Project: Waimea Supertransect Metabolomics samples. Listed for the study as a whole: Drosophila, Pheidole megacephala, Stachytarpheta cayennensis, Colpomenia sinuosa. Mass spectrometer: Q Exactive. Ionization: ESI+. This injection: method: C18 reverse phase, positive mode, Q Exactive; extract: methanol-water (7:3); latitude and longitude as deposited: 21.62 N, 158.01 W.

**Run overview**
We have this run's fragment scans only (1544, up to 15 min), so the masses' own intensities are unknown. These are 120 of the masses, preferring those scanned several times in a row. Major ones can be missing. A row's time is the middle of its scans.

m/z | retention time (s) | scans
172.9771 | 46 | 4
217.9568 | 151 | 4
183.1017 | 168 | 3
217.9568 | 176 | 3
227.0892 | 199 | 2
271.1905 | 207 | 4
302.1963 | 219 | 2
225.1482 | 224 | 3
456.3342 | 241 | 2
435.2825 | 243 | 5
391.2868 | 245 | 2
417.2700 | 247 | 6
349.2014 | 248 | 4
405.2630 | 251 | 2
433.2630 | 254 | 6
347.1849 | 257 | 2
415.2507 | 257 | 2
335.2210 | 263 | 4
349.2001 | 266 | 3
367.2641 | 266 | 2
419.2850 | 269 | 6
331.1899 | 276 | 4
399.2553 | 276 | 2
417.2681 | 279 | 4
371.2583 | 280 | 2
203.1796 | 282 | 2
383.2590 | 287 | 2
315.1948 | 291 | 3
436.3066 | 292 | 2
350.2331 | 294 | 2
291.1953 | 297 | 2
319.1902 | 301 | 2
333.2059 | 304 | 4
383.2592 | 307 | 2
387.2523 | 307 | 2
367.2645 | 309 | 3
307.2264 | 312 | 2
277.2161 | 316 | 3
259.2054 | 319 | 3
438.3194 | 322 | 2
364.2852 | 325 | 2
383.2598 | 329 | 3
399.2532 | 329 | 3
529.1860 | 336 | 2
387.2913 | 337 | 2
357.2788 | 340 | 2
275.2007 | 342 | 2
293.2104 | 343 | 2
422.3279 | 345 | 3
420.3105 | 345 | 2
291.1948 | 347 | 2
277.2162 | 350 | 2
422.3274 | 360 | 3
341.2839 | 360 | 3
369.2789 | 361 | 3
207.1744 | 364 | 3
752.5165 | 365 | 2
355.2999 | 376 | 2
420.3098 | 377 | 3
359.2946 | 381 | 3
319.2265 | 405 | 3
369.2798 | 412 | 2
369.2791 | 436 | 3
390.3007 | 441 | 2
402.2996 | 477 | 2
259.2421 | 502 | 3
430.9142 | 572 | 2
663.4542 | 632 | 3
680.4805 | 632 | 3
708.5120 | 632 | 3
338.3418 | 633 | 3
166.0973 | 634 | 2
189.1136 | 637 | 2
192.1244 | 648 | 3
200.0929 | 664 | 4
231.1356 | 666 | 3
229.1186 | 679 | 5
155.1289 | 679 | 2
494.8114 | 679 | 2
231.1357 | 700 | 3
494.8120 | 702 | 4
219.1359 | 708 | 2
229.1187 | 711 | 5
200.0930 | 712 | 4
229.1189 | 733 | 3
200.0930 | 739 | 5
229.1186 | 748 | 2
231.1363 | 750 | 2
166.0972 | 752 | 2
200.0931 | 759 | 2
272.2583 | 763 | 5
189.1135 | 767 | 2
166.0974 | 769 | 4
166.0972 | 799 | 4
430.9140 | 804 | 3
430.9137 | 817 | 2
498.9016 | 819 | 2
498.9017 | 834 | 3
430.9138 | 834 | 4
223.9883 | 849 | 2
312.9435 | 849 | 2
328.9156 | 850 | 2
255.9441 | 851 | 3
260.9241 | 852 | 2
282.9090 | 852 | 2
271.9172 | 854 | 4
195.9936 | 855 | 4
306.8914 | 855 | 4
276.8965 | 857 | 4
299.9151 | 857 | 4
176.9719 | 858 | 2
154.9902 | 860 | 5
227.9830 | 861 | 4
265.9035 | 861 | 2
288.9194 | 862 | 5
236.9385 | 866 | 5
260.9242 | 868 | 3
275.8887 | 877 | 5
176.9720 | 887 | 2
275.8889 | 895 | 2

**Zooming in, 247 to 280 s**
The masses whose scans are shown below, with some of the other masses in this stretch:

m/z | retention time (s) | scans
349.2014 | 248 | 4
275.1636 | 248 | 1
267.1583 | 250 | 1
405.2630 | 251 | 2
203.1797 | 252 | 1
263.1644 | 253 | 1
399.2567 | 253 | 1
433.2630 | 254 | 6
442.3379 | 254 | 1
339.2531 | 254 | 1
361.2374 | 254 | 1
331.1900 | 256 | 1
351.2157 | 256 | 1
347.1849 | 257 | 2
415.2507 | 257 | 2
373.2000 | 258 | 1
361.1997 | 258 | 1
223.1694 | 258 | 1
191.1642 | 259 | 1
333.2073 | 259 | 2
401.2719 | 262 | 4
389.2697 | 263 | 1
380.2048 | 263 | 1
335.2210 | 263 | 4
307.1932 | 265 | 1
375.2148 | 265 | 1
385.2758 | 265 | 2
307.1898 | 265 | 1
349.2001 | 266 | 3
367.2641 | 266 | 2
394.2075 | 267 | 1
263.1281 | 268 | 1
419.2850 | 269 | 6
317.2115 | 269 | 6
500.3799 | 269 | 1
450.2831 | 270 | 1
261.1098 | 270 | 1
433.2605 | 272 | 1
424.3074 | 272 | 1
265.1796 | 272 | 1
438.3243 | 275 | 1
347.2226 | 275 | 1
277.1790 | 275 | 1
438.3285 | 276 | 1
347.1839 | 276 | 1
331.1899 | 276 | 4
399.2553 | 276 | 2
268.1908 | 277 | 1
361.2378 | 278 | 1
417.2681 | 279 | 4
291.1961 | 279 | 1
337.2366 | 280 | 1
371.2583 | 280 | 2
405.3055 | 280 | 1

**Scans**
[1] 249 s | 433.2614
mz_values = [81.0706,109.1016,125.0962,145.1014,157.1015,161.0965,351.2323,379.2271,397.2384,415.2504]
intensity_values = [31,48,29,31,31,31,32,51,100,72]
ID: Losses from the precursor: H2O to 415.2504. Low-mass fragments fit 157.1015 C12H13+, 145.1014 C11H13+, 109.1016 C8H13+, 81.0706 C6H9+. Candidate ion formulas, none certain: C26H33N4O2+ 0.10.

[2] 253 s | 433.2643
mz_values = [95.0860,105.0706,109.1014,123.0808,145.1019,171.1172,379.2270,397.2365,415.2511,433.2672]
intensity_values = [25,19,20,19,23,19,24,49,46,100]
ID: Low-mass fragments fit 171.1172 C13H15+, 145.1019 C11H13+, 123.0808 C8H11O+, 109.1014 C8H13+, 105.0706 C8H9+, 95.0860 C7H11+.

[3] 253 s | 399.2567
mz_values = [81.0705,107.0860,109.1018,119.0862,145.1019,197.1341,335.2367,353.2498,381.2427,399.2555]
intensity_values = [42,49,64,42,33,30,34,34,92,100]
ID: Low-mass fragments fit 145.1019 C11H13+, 119.0862 C9H11+, 109.1018 C8H13+, 107.0860 C8H11+, 81.0705 C6H9+.

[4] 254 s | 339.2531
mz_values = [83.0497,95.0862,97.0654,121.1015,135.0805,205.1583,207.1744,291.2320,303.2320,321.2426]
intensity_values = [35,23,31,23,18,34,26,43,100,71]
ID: Ion formula C20H35O4+; adduct and structure open.
Annotated peaks:
  83.0497 C5H7O+
  95.0862 C7H11+
  97.0654 C6H9O+
  135.0805 C9H11O+
  205.1583 C14H21O+
  207.1744 C14H23O+
  291.2320 C19H31O2+
  303.2320 C20H31O2+
  321.2426 C20H33O3+

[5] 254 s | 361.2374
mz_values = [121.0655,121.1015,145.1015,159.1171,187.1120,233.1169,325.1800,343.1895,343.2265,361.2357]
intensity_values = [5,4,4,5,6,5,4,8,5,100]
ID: Losses from the precursor: H2O to 343.2265. Low-mass fragments fit 159.1171 C12H15+, 145.1015 C11H13+, 121.0655 C8H9O+.

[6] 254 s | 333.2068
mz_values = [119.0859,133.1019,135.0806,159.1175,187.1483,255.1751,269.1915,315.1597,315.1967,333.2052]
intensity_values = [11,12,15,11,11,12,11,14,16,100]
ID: Ion formula C20H29O4+; adduct and structure open.
Annotated peaks:
  119.0859 C9H11+
  133.1019 C10H13+
  135.0806 C9H11O+
  159.1175 C12H15+
  187.1483 C14H19+
  255.1751 C18H23O+
  269.1915 C19H25O+
  315.1967 C20H27O3+
  333.2052 precursor

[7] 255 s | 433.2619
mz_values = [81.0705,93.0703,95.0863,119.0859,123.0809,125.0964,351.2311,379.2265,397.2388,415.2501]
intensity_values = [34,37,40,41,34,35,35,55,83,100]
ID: Low-mass fragments fit 125.0964 C8H13O+, 123.0809 C8H11O+, 119.0859 C9H11+, 95.0863 C7H11+, 93.0703 C7H9+, 81.0705 C6H9+. Candidate ion formulas, none certain: C26H33N4O2+ 0.11.

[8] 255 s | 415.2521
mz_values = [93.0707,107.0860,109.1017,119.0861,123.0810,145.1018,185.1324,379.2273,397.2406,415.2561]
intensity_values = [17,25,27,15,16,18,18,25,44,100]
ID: Low-mass fragments fit 145.1018 C11H13+, 123.0810 C8H11O+, 119.0861 C9H11+, 109.1017 C8H13+, 107.0860 C8H11+, 93.0707 C7H9+.

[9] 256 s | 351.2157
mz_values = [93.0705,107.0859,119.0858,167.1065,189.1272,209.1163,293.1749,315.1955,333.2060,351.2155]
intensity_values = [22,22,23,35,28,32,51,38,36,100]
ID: Ion formula C20H31O5+; adduct and structure open.
Annotated peaks:
  93.0705 C7H9+
  107.0859 C8H11+
  119.0858 C9H11+
  167.1065 C10H15O2+
  189.1272 C13H17O+
  293.1749 C17H25O4+
  315.1955 C20H27O3+
  333.2060 C20H29O4+
  351.2155 precursor

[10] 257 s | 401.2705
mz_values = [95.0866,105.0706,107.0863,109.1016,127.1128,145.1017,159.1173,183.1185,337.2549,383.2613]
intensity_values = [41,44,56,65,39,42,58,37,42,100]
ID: Ion formula C25H37O4+; adduct and structure open.
Annotated peaks:
  95.0866 C7H11+
  105.0706 C8H9+
  107.0863 C8H11+
  109.1016 C8H13+
  127.1128 C8H15O+
  145.1017 C11H13+
  159.1173 C12H15+
  337.2549 C24H33O+

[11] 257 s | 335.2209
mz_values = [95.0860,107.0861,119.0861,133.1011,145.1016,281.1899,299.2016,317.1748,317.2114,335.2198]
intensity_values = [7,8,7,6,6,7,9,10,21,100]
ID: Losses from the precursor: H2O to 317.2114, 3 H2O to 281.1899. Low-mass fragments fit 145.1016 C11H13+, 133.1011 C10H13+, 119.0861 C9H11+, 107.0861 C8H11+, 95.0860 C7H11+.

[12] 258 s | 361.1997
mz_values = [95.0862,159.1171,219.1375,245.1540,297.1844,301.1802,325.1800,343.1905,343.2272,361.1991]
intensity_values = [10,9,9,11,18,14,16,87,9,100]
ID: Losses from the precursor: H2O to 343.1905, 2 H2O to 325.1800, C2H4O2 to 301.1802, CH2O2 + H2O to 297.1844. Candidate ion formulas, none certain: C21H29O5+ 0.89. Under C21H29O5+: assigned ions: 343.1905 C21H27O4+, 325.1800 C21H25O3+, 301.1802 C19H25O3+, 297.1844 C20H25O2+, 245.1540 C16H21O2+, 219.1375 C14H19O2+, 159.1171 C12H15+, 95.0862 C7H11+. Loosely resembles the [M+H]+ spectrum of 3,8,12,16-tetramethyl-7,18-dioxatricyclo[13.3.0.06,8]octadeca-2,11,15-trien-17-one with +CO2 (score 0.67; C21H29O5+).

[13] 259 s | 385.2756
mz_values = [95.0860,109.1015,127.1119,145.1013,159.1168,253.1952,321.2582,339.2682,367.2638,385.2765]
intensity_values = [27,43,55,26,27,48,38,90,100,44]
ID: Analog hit: a known compound | CC1(C(=O)O)CCCC2(C)C1CCC13CC(CCC21)C1(CO)OC31 | [M+H-H2O]+ | delta +68.0626 | +C5H8. Ion formula C25H37O3+. The link is tentative.
Annotated peaks:
  95.0860 C7H11+
  109.1015 C8H13+
  145.1013 C11H13+
  159.1168 C12H15+
  253.1952 C19H25+
  321.2582 C24H33+
  339.2682 C24H35O+
  367.2638 C25H35O2+
  385.2765 precursor

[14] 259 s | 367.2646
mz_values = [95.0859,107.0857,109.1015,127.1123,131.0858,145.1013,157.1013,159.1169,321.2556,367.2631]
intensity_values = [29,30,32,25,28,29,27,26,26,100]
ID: Ion formula C25H35O2+; adduct and structure open. Likely class: Prenol lipids.
Annotated peaks:
  95.0859 C7H11+
  107.0857 C8H11+
  109.1015 C8H13+
  127.1123 C8H15O+
  131.0858 C10H11+
  145.1013 C11H13+
  157.1013 C12H13+
  159.1169 C12H15+
  367.2631 precursor

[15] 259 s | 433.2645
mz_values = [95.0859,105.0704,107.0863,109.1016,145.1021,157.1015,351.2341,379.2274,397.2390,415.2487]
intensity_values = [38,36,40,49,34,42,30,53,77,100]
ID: Low-mass fragments fit 157.1015 C12H13+, 145.1021 C11H13+, 109.1016 C8H13+, 107.0863 C8H11+, 105.0704 C8H9+, 95.0859 C7H11+.

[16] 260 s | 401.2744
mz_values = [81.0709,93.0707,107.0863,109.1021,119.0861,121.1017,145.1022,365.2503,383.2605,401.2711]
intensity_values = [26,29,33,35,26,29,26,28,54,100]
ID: Low-mass fragments fit 145.1022 C11H13+, 119.0861 C9H11+, 109.1021 C8H13+, 107.0863 C8H11+, 93.0707 C7H9+.

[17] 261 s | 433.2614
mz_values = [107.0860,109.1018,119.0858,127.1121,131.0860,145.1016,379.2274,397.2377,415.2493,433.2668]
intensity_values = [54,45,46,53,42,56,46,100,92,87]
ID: Ion formula C25H37O6+; adduct and structure open.
Annotated peaks:
  107.0860 C8H11+
  109.1018 C8H13+
  119.0858 C9H11+
  127.1121 C8H15O+
  131.0860 C10H11+
  145.1016 C11H13+
  379.2274 C25H31O3+
  397.2377 C25H33O4+
  415.2493 C25H35O5+
Candidates for C25H36O6 [M+H]+, with the chance of each:
  Erinacine E, CC(C)C1=C2C3CC=C4C(O)C5(O)COC6OC(C4C6(O)C5O)C3(C)CCC2(C)CC1 0.10
  not listed 0.90

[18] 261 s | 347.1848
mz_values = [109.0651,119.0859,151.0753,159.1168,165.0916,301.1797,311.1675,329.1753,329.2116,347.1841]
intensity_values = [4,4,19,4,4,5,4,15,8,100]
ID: Ion formula C20H27O5+; adduct and structure open.
Annotated peaks:
  109.0651 C7H9O+
  119.0859 C9H11+
  151.0753 C9H11O2+
  159.1168 C12H15+
  165.0916 C10H13O2+
  301.1797 C19H25O3+
  329.1753 C20H25O4+
  347.1841 precursor
Candidates for C20H28O6 [M+H-H2O]+, with the chance of each:
  Terpentecin, CC1=CCCC2C1(C)C(=O)C(O)C(C)C2(C)CC(O)C1(C(=O)C=O)CO1 0.29
  not listed 0.71

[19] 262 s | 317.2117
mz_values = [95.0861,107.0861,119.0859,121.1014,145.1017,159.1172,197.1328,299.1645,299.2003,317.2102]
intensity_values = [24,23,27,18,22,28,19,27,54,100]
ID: Ion formula C20H29O3+; adduct and structure open.
Annotated peaks:
  95.0861 C7H11+
  107.0861 C8H11+
  119.0859 C9H11+
  145.1017 C11H13+
  159.1172 C12H15+
  197.1328 C15H17+
  299.2003 C20H27O2+
  317.2102 precursor
Candidates for C20H28O3 [M+H]+, with the chance of each:
  18-hydroxyretinoate, CC(C=CC1=C(CO)CCCC1(C)C)=CC=CC(C)=CC(=O)O 0.06
  Hardwickic acid, CC1CCC2(C)C(C(=O)O)=CCCC2C1(C)CCc1ccoc1 0.04
  not listed 0.90

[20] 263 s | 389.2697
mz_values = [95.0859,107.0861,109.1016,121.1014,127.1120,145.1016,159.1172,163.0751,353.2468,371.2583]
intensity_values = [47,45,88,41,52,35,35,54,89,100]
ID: Ion formula C24H37O4+; adduct and structure open. Likely class: Steroids and steroid derivatives.
Annotated peaks:
  95.0859 C7H11+
  107.0861 C8H11+
  109.1016 C8H13+
  127.1120 C8H15O+
  145.1016 C11H13+
  159.1172 C12H15+
  163.0751 C10H11O2+
  353.2468 C24H33O2+
  371.2583 C24H35O3+
Candidates for C24H36O4 [M+H]+, with the chance of each:
  3,12-Diketocholanic acid, CC(CCC(=O)O)C1CCC2C3CCC4CC(=O)CCC4(C)C3CC(=O)C12C 0.16
  not listed 0.84

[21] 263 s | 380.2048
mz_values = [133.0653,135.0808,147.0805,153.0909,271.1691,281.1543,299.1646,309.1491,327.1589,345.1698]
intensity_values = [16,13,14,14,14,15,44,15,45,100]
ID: C20H30NO6+; most likely C20H26O6 as [M+NH4]+. No structure assigned.
Annotated peaks:
  133.0653 C9H9O+
  135.0808 C9H11O+
  147.0805 C10H11O+
  153.0909 C9H13O2+
  271.1691 C18H23O2+
  281.1543 C19H21O2+
  299.1646 C19H23O3+
  309.1491 C20H21O3+
  327.1589 C20H23O4+
  345.1698 C20H25O5+

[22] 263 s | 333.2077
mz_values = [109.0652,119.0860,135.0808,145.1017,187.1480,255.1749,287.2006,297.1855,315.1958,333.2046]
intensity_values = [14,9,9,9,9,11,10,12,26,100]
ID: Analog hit: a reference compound | CC1CCC2(CO)C(C(=O)O)=CCCC2C1(C)CCC(CO)CCO | [M+H-2H2O]+ | delta +13.9793 | +O -H2. That gives C20H29O4+. The link is tentative.
Annotated peaks:
  109.0652 C7H9O+
  119.0860 C9H11+
  135.0808 C9H11O+
  145.1017 C11H13+
  187.1480 C14H19+
  287.2006 C19H27O2+
  297.1855 C20H25O2+
  315.1958 C20H27O3+
  333.2046 precursor

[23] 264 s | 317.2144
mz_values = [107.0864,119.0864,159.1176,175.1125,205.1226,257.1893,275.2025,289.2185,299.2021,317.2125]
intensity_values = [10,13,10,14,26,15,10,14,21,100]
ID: Low-mass fragments fit 107.0864 C8H11+.

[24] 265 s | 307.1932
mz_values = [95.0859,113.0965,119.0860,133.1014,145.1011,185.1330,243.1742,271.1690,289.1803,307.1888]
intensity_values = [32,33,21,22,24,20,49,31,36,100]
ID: Low-mass fragments fit 145.1011 C11H13+, 133.1014 C10H13+, 119.0860 C9H11+, 113.0965 C7H13O+, 95.0859 C7H11+.

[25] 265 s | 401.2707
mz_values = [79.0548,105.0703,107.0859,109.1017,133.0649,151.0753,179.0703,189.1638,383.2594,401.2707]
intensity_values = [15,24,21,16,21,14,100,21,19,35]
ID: Ion formula C25H37O4+; adduct and structure open. This scan alone may not settle the call.
Annotated peaks:
  79.0548 C6H7+
  105.0703 C8H9+
  107.0859 C8H11+
  109.1017 C8H13+
  133.0649 C9H9O+
  151.0753 C9H11O2+
  179.0703 C10H11O3+
  189.1638 C14H21+
  383.2594 C25H35O3+
  401.2707 precursor

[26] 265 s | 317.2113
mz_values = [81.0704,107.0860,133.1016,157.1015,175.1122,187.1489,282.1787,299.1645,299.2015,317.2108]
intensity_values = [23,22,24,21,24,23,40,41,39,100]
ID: Ion formula C20H29O3+; adduct and structure open.
Annotated peaks:
  81.0704 C6H9+
  107.0860 C8H11+
  133.1016 C10H13+
  157.1015 C12H13+
  175.1122 C12H15O+
  187.1489 C14H19+
  299.2015 C20H27O2+
  317.2108 precursor
Candidates for C20H28O3 [M+H]+, with the chance of each:
  CC1=CCCC2(C)OC2CCC(C)=CC2OC(=O)C(C)=C2CC1 0.07
  CC1=CC2OC(=O)C(C)=C2CCC2(C)CCC=C(C)C(CC1)O2 0.04
  not listed 0.89

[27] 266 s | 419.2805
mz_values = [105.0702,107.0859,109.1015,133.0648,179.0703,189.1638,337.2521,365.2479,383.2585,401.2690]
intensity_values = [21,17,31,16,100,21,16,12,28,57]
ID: Ion formula probably C25H39O5+.
Annotated peaks:
  105.0702 C8H9+
  107.0859 C8H11+
  109.1015 C8H13+
  133.0648 C9H9O+
  179.0703 C10H11O3+
  189.1638 C14H21+
  337.2521 C24H33O+
  365.2479 C25H33O2+
  383.2585 C25H35O3+
  401.2690 C25H37O4+

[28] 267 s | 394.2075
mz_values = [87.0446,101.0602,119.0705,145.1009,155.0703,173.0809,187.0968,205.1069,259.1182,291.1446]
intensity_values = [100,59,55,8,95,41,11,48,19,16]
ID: C17H32NO9+; most likely C17H28O9 as [M+NH4]+. No structure assigned. Likely class: Carboxylic acids and derivatives.
Annotated peaks:
  87.0446 C4H7O2+
  101.0602 C5H9O2+
  119.0705 C5H11O3+
  145.1009 C11H13+
  155.0703 C8H11O3+
  173.0809 C8H13O4+
  187.0968 C9H15O4+
  205.1069 C9H17O5+
  259.1182 C12H19O6+
  291.1446 C13H23O7+

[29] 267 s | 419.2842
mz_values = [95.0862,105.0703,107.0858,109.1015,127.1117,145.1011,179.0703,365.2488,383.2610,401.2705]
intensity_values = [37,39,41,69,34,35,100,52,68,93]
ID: Low-mass fragments fit 145.1011 C11H13+, 109.1015 C8H13+, 107.0858 C8H11+, 105.0703 C8H9+, 95.0862 C7H11+.

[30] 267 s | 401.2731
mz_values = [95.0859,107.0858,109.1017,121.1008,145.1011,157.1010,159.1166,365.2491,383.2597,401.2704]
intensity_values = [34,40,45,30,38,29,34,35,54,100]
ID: Low-mass fragments fit 159.1166 C12H15+, 157.1010 C12H13+, 145.1011 C11H13+, 109.1017 C8H13+, 107.0858 C8H11+, 95.0859 C7H11+.

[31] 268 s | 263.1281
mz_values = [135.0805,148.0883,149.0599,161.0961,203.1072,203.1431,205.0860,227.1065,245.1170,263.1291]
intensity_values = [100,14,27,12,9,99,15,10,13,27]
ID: Ion formula C15H19O4+; adduct and structure open.
Annotated peaks:
  135.0805 C9H11O+
  148.0883 C10H12O+•
  149.0599 C9H9O2+
  161.0961 C11H13O+
  203.1072 C13H15O2+
  205.0860 C12H13O3+
  227.1065 C15H15O2+
  245.1170 C15H17O3+
  263.1291 precursor

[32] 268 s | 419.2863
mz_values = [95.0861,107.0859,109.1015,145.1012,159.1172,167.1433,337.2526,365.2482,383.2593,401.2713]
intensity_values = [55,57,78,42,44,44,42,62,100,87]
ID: Low-mass fragments fit 159.1172 C12H15+, 145.1012 C11H13+, 109.1015 C8H13+, 107.0859 C8H11+, 95.0861 C7H11+.

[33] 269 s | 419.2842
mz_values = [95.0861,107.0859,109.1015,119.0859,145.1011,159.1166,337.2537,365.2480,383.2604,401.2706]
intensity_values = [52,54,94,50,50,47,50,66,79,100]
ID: Low-mass fragments fit 159.1166 C12H15+, 145.1011 C11H13+, 119.0859 C9H11+, 109.1015 C8H13+, 107.0859 C8H11+, 95.0861 C7H11+.

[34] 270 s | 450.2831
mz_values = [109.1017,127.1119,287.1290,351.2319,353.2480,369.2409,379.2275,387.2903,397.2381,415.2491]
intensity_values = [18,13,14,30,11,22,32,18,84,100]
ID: Low-mass fragments fit 109.1017 C8H13+. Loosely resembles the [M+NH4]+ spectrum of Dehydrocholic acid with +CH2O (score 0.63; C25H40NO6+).

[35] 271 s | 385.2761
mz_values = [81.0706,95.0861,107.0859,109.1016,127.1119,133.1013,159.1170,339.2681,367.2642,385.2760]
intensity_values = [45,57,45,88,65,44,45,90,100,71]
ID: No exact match. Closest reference: bempedoic acid, CC(C)(CCCCCC(O)CCCCCC(C)(C)C(=O)O)C(=O)O ([M+H-2H2O]+ 309.2424), shifted by +76.0313 (+C6H4). That gives C25H37O3+. The link is tentative.
Annotated peaks:
  81.0706 C6H9+
  95.0861 C7H11+
  107.0859 C8H11+
  109.1016 C8H13+
  133.1013 C10H13+
  159.1170 C12H15+
  339.2681 C24H35O+
  367.2642 C25H35O2+
  385.2760 precursor

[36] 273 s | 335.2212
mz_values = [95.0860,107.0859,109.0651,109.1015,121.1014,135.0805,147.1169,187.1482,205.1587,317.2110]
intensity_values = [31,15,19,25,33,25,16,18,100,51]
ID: Level 3: related to the [M+H]+ ion of 5-(1,2,4a,5-tetramethyl-7-oxo-3,4,8,8a-tetrahydro-2H-naphthalen-1-yl)-3-methylpentanoic acid, CC1=CC(=O)CC2C1(C)CCC(C)C2(C)CCC(C)CC(=O)O, with +O -H2 (+13.9793 Da). Formula C20H30O4, [M+H]+. The formula is firmer than the structure.
Annotated peaks:
  95.0860 C7H11+
  107.0859 C8H11+
  109.0651 C7H9O+
  109.1015 C8H13+
  135.0805 C9H11O+
  147.1169 C11H15+
  187.1482 C14H19+
  205.1587 C14H21O+
  317.2110 C20H29O3+

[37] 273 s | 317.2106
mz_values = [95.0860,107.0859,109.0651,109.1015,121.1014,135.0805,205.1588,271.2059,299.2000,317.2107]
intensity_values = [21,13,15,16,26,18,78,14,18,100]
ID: Level 3: related to the [M+H]+ ion of 5-(1,2,4a,5-tetramethyl-7-oxo-3,4,8,8a-tetrahydro-2H-naphthalen-1-yl)-3-methylpentanoic acid, CC1=CC(=O)CC2C1(C)CCC(C)C2(C)CCC(C)CC(=O)O, with -H4 (-4.0313 Da). That gives C20H28O3 ([M+H]+). The link is tentative.
Annotated peaks:
  95.0860 C7H11+
  107.0859 C8H11+
  109.0651 C7H9O+
  109.1015 C8H13+
  135.0805 C9H11O+
  205.1588 C14H21O+
  299.2000 C20H27O2+
  317.2107 precursor

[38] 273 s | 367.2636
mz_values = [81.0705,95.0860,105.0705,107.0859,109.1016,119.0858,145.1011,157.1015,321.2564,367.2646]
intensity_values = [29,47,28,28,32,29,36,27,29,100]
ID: Ion formula C25H35O2+; adduct and structure open. Likely class: Prenol lipids.
Annotated peaks:
  81.0705 C6H9+
  95.0860 C7H11+
  105.0705 C8H9+
  107.0859 C8H11+
  109.1016 C8H13+
  119.0858 C9H11+
  145.1011 C11H13+
  157.1015 C12H13+
  367.2646 precursor

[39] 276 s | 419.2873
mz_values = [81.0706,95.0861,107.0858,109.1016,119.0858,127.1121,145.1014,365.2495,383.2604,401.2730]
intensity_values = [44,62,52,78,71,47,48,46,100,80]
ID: Low-mass fragments fit 145.1014 C11H13+, 127.1121 C8H15O+, 119.0858 C9H11+, 109.1016 C8H13+, 107.0858 C8H11+, 95.0861 C7H11+, 81.0706 C6H9+.

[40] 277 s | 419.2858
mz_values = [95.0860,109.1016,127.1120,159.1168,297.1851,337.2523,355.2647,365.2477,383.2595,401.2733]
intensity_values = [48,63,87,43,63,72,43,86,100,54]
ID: Low-mass fragments fit 159.1168 C12H15+, 127.1120 C8H15O+, 109.1016 C8H13+, 95.0860 C7H11+.

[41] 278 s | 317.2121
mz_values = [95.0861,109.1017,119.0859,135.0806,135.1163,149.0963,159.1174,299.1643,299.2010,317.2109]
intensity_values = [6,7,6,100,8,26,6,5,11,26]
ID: Ion formula C20H29O3+; adduct and structure open.
Annotated peaks:
  95.0861 C7H11+
  109.1017 C8H13+
  119.0859 C9H11+
  135.0806 C9H11O+
  135.1163 C10H15+
  149.0963 C10H13O+
  159.1174 C12H15+
  299.2010 C20H27O2+
  317.2109 precursor

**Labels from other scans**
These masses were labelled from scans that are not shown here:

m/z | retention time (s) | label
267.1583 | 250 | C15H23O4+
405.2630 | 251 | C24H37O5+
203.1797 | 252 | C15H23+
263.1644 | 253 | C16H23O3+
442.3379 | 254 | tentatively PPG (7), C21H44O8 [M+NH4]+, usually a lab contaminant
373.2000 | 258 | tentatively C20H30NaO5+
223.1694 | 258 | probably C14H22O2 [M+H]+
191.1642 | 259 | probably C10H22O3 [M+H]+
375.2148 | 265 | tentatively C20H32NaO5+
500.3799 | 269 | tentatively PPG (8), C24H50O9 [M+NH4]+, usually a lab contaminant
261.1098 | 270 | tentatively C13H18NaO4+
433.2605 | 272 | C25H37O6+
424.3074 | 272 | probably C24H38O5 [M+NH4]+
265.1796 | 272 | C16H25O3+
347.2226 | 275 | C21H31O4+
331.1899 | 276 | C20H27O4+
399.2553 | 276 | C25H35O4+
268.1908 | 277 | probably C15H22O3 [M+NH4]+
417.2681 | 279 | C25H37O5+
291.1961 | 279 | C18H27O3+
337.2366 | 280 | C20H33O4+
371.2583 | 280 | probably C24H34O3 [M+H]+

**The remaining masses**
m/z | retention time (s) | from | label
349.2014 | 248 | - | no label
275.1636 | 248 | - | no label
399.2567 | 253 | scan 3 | no label
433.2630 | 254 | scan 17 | C25H37O6+
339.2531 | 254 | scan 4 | C20H35O4+
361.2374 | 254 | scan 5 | no label
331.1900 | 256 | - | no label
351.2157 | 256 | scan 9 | C20H31O5+
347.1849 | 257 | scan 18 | C20H27O5+
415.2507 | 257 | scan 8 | no label
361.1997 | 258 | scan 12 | no label
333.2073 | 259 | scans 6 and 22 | C20H29O4+
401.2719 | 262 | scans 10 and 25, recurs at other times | C25H37O4+ (perhaps background, or a peak's tail)
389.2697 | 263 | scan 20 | C24H37O4+
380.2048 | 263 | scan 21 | probably C20H26O6 [M+NH4]+
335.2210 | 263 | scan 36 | probably C20H30O4 [M+H]+
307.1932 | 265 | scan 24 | no label
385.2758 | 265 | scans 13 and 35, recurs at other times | C25H37O3+ (perhaps background, or a peak's tail)
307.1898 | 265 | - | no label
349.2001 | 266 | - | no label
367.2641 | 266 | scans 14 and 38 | C25H35O2+
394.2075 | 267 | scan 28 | probably C17H28O9 [M+NH4]+
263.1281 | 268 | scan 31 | C15H19O4+
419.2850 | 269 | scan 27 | tentatively C25H39O5+
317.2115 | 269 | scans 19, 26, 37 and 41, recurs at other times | probably C20H28O3 [M+H]+ (perhaps background, or a peak's tail)
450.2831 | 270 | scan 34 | no label
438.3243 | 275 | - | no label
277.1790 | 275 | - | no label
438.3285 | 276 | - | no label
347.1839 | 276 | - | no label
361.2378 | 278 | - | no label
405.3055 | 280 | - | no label